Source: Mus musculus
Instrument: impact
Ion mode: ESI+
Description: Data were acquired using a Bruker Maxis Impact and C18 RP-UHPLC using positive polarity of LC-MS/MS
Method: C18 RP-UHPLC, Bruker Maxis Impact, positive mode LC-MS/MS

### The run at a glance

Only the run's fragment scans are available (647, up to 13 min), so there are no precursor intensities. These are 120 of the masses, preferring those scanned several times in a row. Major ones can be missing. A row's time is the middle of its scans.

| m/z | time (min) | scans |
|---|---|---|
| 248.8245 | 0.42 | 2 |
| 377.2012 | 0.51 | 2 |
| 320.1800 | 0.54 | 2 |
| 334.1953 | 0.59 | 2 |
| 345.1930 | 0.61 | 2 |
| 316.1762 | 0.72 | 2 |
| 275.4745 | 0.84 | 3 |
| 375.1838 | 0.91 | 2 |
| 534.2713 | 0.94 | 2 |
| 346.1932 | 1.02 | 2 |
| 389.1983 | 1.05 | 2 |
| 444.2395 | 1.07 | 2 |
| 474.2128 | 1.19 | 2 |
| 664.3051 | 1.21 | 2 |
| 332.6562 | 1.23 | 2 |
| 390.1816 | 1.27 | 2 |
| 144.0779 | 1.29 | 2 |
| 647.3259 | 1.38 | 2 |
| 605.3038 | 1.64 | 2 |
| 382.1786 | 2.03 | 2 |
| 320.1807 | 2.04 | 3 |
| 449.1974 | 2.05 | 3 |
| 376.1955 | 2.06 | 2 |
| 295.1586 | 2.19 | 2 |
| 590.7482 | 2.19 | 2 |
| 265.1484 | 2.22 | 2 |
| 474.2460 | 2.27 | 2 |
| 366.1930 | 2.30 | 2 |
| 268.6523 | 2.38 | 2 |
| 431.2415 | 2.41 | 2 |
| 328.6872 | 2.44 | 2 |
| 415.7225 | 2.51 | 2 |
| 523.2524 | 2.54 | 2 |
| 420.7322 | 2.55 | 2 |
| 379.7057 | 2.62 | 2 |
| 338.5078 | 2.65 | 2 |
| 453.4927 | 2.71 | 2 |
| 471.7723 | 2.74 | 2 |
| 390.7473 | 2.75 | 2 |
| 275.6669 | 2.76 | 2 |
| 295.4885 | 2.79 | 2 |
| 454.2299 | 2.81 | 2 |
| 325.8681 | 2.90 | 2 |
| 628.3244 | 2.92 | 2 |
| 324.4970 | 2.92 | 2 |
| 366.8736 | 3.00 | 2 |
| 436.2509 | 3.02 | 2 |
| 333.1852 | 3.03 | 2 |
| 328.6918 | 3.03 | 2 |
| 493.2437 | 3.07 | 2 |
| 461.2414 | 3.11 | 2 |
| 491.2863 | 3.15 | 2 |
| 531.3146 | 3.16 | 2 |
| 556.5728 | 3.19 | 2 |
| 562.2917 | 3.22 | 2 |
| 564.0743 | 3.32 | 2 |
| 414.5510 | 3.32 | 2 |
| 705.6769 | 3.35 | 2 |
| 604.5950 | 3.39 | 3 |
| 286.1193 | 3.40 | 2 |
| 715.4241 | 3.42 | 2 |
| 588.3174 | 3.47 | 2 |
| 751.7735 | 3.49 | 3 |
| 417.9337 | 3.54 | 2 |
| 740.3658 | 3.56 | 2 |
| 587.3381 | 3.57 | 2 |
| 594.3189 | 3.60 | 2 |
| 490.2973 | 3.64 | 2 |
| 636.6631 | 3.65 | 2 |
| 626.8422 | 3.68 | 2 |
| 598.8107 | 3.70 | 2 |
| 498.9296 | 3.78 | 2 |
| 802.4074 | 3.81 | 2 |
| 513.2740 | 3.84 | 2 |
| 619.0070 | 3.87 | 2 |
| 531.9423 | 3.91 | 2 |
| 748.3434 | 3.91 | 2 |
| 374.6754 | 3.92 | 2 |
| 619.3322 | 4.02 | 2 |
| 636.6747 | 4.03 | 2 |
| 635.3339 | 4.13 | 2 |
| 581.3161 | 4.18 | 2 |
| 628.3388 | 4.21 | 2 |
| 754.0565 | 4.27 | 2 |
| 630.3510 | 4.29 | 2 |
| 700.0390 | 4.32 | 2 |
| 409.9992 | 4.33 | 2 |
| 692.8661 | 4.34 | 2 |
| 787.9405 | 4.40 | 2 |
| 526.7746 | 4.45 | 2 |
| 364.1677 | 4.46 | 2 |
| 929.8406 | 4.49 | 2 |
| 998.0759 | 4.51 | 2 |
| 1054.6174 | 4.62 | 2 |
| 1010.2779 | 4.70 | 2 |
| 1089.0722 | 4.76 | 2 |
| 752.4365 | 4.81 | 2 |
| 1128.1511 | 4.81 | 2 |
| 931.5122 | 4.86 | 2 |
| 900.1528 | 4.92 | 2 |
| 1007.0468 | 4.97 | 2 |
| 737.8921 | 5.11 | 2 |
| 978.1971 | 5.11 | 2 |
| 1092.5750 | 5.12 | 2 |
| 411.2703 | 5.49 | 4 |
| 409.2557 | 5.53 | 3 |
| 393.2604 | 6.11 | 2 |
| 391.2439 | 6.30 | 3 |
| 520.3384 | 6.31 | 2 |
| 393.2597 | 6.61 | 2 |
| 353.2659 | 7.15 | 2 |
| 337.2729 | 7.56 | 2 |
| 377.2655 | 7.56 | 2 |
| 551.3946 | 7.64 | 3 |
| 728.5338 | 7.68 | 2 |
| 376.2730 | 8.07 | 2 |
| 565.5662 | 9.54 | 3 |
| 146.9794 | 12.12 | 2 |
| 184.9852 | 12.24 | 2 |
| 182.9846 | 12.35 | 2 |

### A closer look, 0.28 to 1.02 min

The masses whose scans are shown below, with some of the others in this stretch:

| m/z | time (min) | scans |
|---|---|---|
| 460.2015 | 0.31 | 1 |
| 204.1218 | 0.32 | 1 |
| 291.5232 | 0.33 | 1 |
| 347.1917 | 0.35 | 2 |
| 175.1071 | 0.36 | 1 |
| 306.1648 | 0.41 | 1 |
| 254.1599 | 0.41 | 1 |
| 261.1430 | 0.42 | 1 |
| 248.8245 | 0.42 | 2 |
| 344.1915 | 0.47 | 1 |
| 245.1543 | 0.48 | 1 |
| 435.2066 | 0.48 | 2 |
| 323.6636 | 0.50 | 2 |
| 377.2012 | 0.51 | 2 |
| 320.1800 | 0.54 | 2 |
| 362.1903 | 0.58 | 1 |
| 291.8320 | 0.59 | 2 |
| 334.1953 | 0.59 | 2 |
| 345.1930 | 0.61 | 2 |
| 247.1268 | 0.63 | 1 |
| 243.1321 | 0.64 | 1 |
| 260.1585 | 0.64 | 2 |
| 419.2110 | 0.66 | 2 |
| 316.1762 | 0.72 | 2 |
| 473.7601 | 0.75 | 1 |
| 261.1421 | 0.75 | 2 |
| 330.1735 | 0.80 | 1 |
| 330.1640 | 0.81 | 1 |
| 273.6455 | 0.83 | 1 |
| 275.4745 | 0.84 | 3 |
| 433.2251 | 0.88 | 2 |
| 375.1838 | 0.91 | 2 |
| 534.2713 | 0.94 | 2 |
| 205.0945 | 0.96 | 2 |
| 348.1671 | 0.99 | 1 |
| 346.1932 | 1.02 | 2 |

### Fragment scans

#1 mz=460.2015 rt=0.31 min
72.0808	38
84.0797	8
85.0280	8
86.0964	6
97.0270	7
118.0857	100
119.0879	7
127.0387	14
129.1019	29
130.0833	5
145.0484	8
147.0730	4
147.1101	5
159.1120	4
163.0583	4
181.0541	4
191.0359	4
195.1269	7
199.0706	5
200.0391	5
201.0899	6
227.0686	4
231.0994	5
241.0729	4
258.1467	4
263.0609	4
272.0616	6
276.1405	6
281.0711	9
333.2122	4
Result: Low-mass fragments fit 127.0387 C6H7O3+, 118.0857 C5H12NO2+, 86.0964 C5H12N+, 85.0280 C4H5O2+, 84.0797 C5H10N+, 72.0808 C4H10N+.

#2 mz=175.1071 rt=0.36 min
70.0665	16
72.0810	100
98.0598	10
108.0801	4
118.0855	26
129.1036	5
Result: Likely Gly-Val, CC(C)C(NC(=O)CN)C(=O)O or a close isomer (C7H14N2O3, [M+H]+). Likely class: Carboxylic acids and derivatives.
Peak assignments: 72.0810 C4H10N+; 98.0598 C5H8NO+ (loss of C2H7NO2); 118.0855 C5H12NO2+ (loss of C2H3NO)

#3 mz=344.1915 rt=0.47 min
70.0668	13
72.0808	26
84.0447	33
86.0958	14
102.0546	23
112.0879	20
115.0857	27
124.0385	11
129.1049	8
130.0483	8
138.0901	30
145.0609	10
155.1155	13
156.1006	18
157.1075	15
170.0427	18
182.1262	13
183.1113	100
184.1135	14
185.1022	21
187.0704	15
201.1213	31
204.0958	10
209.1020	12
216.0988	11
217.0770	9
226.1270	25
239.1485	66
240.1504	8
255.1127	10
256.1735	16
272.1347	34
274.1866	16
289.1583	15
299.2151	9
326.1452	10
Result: Candidate ion formulas, none certain: C14H26N5O5+, score 0.11. Low-mass fragments fit 130.0483 C5H8NO3+, 115.0857 C5H11N2O+, 102.0546 C4H8NO2+, 86.0958 C5H12N+, 84.0447 C4H6NO+, 72.0808 C4H10N+.

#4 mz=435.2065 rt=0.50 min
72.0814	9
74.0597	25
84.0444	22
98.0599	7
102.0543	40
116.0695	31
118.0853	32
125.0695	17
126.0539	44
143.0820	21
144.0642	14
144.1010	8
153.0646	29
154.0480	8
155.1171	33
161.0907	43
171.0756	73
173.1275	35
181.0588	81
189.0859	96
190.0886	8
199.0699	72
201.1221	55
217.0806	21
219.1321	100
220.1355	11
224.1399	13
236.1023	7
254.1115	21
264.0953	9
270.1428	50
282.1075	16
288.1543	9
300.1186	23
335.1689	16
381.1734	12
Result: Ion C17H31N4O9+, likely [M+H]+ of C17H30N4O9; structure open.
Ranked candidates for C17H30N4O9 [M+H]+: CC(C)C(NC(=O)C(NC(=O)C(CO)NC(=O)C(N)CCC(=O)O)C(C)O)C(=O)O (in silico) 21%; something else 79%
Peak assignments: 72.0814 C4H10N+; 74.0597 C3H8NO+; 84.0444 C4H6NO+; 98.0599 C5H8NO+; 102.0543 C4H8NO2+; 116.0695 C5H10NO2+; 118.0853 C5H12NO2+; 125.0695 C6H9N2O+; 126.0539 C6H8NO2+; 144.0642 C6H10NO3+; 144.1010 C7H14NO2+; 153.0646 C7H9N2O2+; 155.1171 C8H15N2O+; 161.0907 C6H13N2O3+; 171.0756 C7H11N2O3+; 173.1275 C8H17N2O2+; 181.0588 C8H9N2O3+; 189.0859 C7H13N2O4+; 199.0699 C8H11N2O4+; 201.1221 C9H17N2O3+; 217.0806 C8H13N2O5+; 219.1321 C9H19N2O4+; 224.1399 C13H20O3+•; 236.1023 C11H14N3O3+; 254.1115 C11H16N3O4+; 270.1428 C12H20N3O4+; 282.1075 C14H18O6+•; 288.1543 C12H22N3O5+; 381.1734 C17H25N4O6+ (loss of 3 H2O)

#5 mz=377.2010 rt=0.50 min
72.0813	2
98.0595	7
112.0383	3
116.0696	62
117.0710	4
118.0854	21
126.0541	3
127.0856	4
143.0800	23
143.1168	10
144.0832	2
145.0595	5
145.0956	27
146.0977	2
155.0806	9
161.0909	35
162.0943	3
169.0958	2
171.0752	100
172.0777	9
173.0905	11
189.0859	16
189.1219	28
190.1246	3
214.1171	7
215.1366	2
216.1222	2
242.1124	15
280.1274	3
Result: Ion C15H29N4O7+, likely [M+H]+ of C15H28N4O7; structure open.
Ranked candidates for C15H28N4O7 [M+H]+: CC(NC(=O)C(NC(=O)C(N)CO)C(C)O)C(=O)NC(C(=O)O)C(C)C (in silico) 20%; something else 80%
Peak assignments: 98.0595 C5H8NO+; 116.0696 C5H10NO2+; 118.0854 C5H12NO2+; 127.0856 C6H11N2O+; 143.0800 C6H11N2O2+; 143.1168 C7H15N2O+; 145.0595 C5H9N2O3+; 145.0956 C6H13N2O2+; 155.0806 C7H11N2O2+; 161.0909 C6H13N2O3+; 171.0752 C7H11N2O3+; 173.0905 C7H13N2O3+; 189.0859 C7H13N2O4+; 189.1219 C8H17N2O3+; 214.1171 C9H16N3O3+; 242.1124 C10H16N3O4+

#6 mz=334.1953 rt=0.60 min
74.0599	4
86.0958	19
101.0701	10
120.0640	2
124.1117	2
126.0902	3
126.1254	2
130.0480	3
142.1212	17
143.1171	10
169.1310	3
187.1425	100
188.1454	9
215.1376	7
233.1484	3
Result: Ion C14H28N3O6+, likely [M+H]+ of C14H27N3O6; structure open. Likely class: Polypeptides.
Ranked candidates for C14H27N3O6 [M+H]+: Thr-Leu-Thr, CC(C)CC(NC(=O)C(N)C(C)O)C(=O)NC(C(=O)O)C(C)O 19%; Thr-Ile-Thr, CCC(C)C(NC(=O)C(N)C(C)O)C(=O)NC(C(=O)O)C(C)O 11%; something else 70%
Peak assignments: 74.0599 C3H8NO+; 86.0958 C5H12N+; 101.0701 C4H9N2O+; 142.1212 C8H16NO+; 143.1171 C7H15N2O+; 187.1425 C9H19N2O2+; 215.1376 C10H19N2O3+

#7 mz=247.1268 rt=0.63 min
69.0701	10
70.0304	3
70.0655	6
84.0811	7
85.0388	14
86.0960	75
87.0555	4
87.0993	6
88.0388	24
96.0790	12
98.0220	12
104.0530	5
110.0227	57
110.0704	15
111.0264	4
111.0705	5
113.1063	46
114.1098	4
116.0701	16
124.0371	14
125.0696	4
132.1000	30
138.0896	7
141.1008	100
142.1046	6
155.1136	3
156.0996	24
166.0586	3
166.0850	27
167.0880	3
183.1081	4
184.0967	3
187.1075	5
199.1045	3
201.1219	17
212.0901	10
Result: Tentative: aspartylleucine (C10H18N2O5, [M+H]+), CC(C)CC(NC(=O)C(N)CC(=O)O)C(=O)O, or a close isomer.
Peak assignments: 69.0701 C5H9+; 70.0655 C4H8N+; 84.0811 C5H10N+; 85.0388 C3H5N2O+; 86.0960 C5H12N+; 87.0555 C3H7N2O+; 88.0388 C3H6NO2+; 110.0227 C5H4NO2+; 113.1063 C6H13N2+; 116.0701 C5H10NO2+; 141.1008 C7H13N2O+; 166.0850 C9H12NO2+; 184.0967 C9H14NO3+ (loss of CH5NO2); 187.1075 C8H15N2O3+ (loss of C2H4O2); 201.1219 C9H17N2O3+ (loss of CH2O2); 212.0901 C10H14NO4+ (loss of H2O + NH3)

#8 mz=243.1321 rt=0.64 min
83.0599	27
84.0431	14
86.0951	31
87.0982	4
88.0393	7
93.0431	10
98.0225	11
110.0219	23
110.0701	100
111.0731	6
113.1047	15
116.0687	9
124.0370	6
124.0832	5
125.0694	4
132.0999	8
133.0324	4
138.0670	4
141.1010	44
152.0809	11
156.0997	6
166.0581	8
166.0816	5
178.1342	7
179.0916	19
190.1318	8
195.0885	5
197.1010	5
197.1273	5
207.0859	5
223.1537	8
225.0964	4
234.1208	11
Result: The ion is C11H19N2O4+. This scan alone may not settle the call. Some main peaks are unassigned, so the spectrum may be mixed.

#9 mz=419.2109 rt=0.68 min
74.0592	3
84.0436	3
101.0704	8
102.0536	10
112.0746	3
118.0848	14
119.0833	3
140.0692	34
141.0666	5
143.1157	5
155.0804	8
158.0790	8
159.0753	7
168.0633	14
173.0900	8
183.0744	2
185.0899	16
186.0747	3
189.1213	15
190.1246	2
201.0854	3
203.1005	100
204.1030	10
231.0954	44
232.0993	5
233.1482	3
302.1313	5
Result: Ion C17H31N4O8+, likely [M+H]+ of C17H30N4O8; structure open.
Ranked candidates for C17H30N4O8 [M+H]+: CC(NC(=O)C(CCC(=O)O)NC(=O)C(N)C(C)O)C(=O)NC(C(=O)O)C(C)C (in silico) 17%; something else 83%
Peak assignments: 101.0704 C4H9N2O+; 102.0536 C4H8NO2+; 118.0848 C5H12NO2+; 140.0692 C7H10NO2+; 155.0804 C7H11N2O2+; 159.0753 C6H11N2O3+; 168.0633 C6H8N4O2+•; 189.1213 C8H17N2O3+; 203.1005 C8H15N2O4+; 231.0954 C9H15N2O5+; 302.1313 C12H20N3O6+

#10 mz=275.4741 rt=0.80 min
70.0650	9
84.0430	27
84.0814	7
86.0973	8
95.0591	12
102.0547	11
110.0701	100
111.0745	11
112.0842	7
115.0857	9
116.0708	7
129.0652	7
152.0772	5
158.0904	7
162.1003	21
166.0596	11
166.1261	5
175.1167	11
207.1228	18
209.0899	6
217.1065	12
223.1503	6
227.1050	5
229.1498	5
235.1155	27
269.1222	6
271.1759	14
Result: Low-mass fragments fit 70.0650 C4H8N+.

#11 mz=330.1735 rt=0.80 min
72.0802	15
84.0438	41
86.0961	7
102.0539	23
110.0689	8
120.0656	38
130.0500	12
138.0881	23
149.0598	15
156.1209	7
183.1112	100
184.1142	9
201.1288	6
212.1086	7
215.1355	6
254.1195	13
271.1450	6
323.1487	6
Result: Low-mass fragments fit 130.0500 C5H8NO3+, 102.0539 C4H8NO2+, 86.0961 C5H12N+, 84.0438 C4H6NO+, 72.0802 C4H10N+.

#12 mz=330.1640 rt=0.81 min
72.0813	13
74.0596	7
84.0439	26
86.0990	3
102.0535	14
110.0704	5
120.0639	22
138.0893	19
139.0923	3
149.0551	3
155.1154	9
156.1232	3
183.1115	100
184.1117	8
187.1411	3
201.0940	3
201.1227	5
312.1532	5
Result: The ion is C14H24N3O6+.
Peak assignments: 72.0813 C4H10N+; 74.0596 C3H8NO+; 84.0439 C4H6NO+; 102.0535 C4H8NO2+; 110.0704 C5H8N3+; 120.0639 C4H10NO3+; 183.1115 C9H15N2O2+; 184.1117 C13H14N+; 201.1227 C9H17N2O3+; 312.1532 C14H22N3O5+ (loss of H2O)

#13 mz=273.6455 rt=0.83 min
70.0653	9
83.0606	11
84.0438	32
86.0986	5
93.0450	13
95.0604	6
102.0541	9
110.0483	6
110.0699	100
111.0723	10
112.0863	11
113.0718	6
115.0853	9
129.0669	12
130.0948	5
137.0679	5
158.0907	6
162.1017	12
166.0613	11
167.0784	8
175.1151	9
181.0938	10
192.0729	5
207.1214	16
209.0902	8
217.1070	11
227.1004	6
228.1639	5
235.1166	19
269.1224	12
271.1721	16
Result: Low-mass fragments fit 70.0653 C4H8N+.

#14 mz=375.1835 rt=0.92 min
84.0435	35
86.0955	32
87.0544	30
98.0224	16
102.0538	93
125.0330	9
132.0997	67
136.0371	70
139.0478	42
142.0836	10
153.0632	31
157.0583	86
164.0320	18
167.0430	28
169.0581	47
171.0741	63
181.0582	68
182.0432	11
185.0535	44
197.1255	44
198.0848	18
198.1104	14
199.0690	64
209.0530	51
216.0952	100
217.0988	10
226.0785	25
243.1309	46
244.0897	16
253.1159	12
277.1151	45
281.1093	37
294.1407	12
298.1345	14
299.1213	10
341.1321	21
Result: Ion formula probably C15H27N4O7+. This scan alone may not settle the call.
Ranked candidates for C15H26N4O7 [M+H]+: Asn-Glu-Ile, CCC(C)C(NC(=O)C(CCC(=O)O)NC(=O)C(N)CC(N)=O)C(=O)O 7%; Glu-Asn-Leu, CC(C)CC(NC(=O)C(CC(N)=O)NC(=O)C(N)CCC(=O)O)C(=O)O 5%; Asn-Glu-Leu, CC(C)CC(NC(=O)C(CCC(=O)O)NC(=O)C(N)CC(N)=O)C(=O)O 3%; something else 85%
Peak assignments: 84.0435 C4H6NO+; 86.0955 C5H12N+; 87.0544 C3H7N2O+; 98.0224 C4H4NO2+; 102.0538 C4H8NO2+; 125.0330 C5H5N2O2+; 136.0371 C5H4N4O+•; 164.0320 C6H4N4O2+•; 182.0432 C8H8NO4+; 199.0690 C8H11N2O4+; 253.1159 C12H17N2O4+; 281.1093 C8H17N4O7+ (loss of C7H10); 299.1213 C13H19N2O6+ (loss of C2H8N2O)

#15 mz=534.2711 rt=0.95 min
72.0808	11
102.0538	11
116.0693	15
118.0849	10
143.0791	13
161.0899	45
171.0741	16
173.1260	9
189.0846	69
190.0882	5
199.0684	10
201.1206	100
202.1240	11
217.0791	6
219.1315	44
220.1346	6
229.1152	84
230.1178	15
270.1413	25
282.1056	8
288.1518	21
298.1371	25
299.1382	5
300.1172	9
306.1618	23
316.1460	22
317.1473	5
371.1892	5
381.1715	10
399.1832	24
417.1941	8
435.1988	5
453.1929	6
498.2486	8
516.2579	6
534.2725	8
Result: Low-mass fragments fit 118.0849 C5H12NO2+, 116.0693 C5H10NO2+, 102.0538 C4H8NO2+, 72.0808 C4H10N+.

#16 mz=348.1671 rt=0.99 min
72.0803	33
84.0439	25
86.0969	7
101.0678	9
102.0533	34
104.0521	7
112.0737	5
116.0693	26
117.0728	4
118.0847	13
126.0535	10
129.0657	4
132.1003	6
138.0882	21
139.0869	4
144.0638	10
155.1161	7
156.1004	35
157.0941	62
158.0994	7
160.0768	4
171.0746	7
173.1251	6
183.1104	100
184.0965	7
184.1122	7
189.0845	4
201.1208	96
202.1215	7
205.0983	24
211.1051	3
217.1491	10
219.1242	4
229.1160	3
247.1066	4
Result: Low-mass fragments fit 118.0847 C5H12NO2+, 116.0693 C5H10NO2+, 86.0969 C5H12N+, 84.0439 C4H6NO+, 72.0803 C4H10N+.

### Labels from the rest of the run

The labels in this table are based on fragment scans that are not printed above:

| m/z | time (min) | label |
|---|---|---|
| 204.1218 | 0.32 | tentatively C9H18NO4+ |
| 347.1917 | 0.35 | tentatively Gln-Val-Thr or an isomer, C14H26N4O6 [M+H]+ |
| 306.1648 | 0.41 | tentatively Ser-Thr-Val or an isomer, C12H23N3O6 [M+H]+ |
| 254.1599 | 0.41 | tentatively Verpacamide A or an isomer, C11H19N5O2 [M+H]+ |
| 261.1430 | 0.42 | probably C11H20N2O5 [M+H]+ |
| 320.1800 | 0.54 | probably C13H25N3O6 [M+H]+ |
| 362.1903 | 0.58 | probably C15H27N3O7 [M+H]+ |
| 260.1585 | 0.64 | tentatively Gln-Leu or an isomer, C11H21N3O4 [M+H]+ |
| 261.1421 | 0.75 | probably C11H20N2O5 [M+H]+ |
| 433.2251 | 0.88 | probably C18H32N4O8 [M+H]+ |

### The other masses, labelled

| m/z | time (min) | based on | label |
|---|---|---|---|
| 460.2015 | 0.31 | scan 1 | unlabelled |
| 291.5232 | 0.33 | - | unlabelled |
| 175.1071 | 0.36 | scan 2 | likely Gly-Val or an isomer, C7H14N2O3 [M+H]+ |
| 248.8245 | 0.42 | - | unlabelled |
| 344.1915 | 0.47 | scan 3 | unlabelled |
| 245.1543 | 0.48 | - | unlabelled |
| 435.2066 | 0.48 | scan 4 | probably C17H30N4O9 [M+H]+ |
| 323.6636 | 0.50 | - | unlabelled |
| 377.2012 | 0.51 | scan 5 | probably C15H28N4O7 [M+H]+ |
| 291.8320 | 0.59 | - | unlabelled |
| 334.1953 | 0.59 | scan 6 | probably C14H27N3O6 [M+H]+ |
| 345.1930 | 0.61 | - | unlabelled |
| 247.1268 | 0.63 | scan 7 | tentatively aspartylleucine or an isomer, C10H18N2O5 [M+H]+ |
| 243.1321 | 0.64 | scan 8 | probably C11H19N2O4+ (the spectrum may be mixed) |
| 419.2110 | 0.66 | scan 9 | probably C17H30N4O8 [M+H]+ |
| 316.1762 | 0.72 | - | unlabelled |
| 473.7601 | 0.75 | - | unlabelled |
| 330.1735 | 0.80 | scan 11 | unlabelled |
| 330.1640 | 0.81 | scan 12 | C14H24N3O6+ |
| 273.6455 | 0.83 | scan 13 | unlabelled |
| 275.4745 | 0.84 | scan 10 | unlabelled |
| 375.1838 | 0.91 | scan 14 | tentatively C15H27N4O7+ |
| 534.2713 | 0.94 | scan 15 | unlabelled |
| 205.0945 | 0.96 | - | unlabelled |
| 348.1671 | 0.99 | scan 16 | unlabelled |
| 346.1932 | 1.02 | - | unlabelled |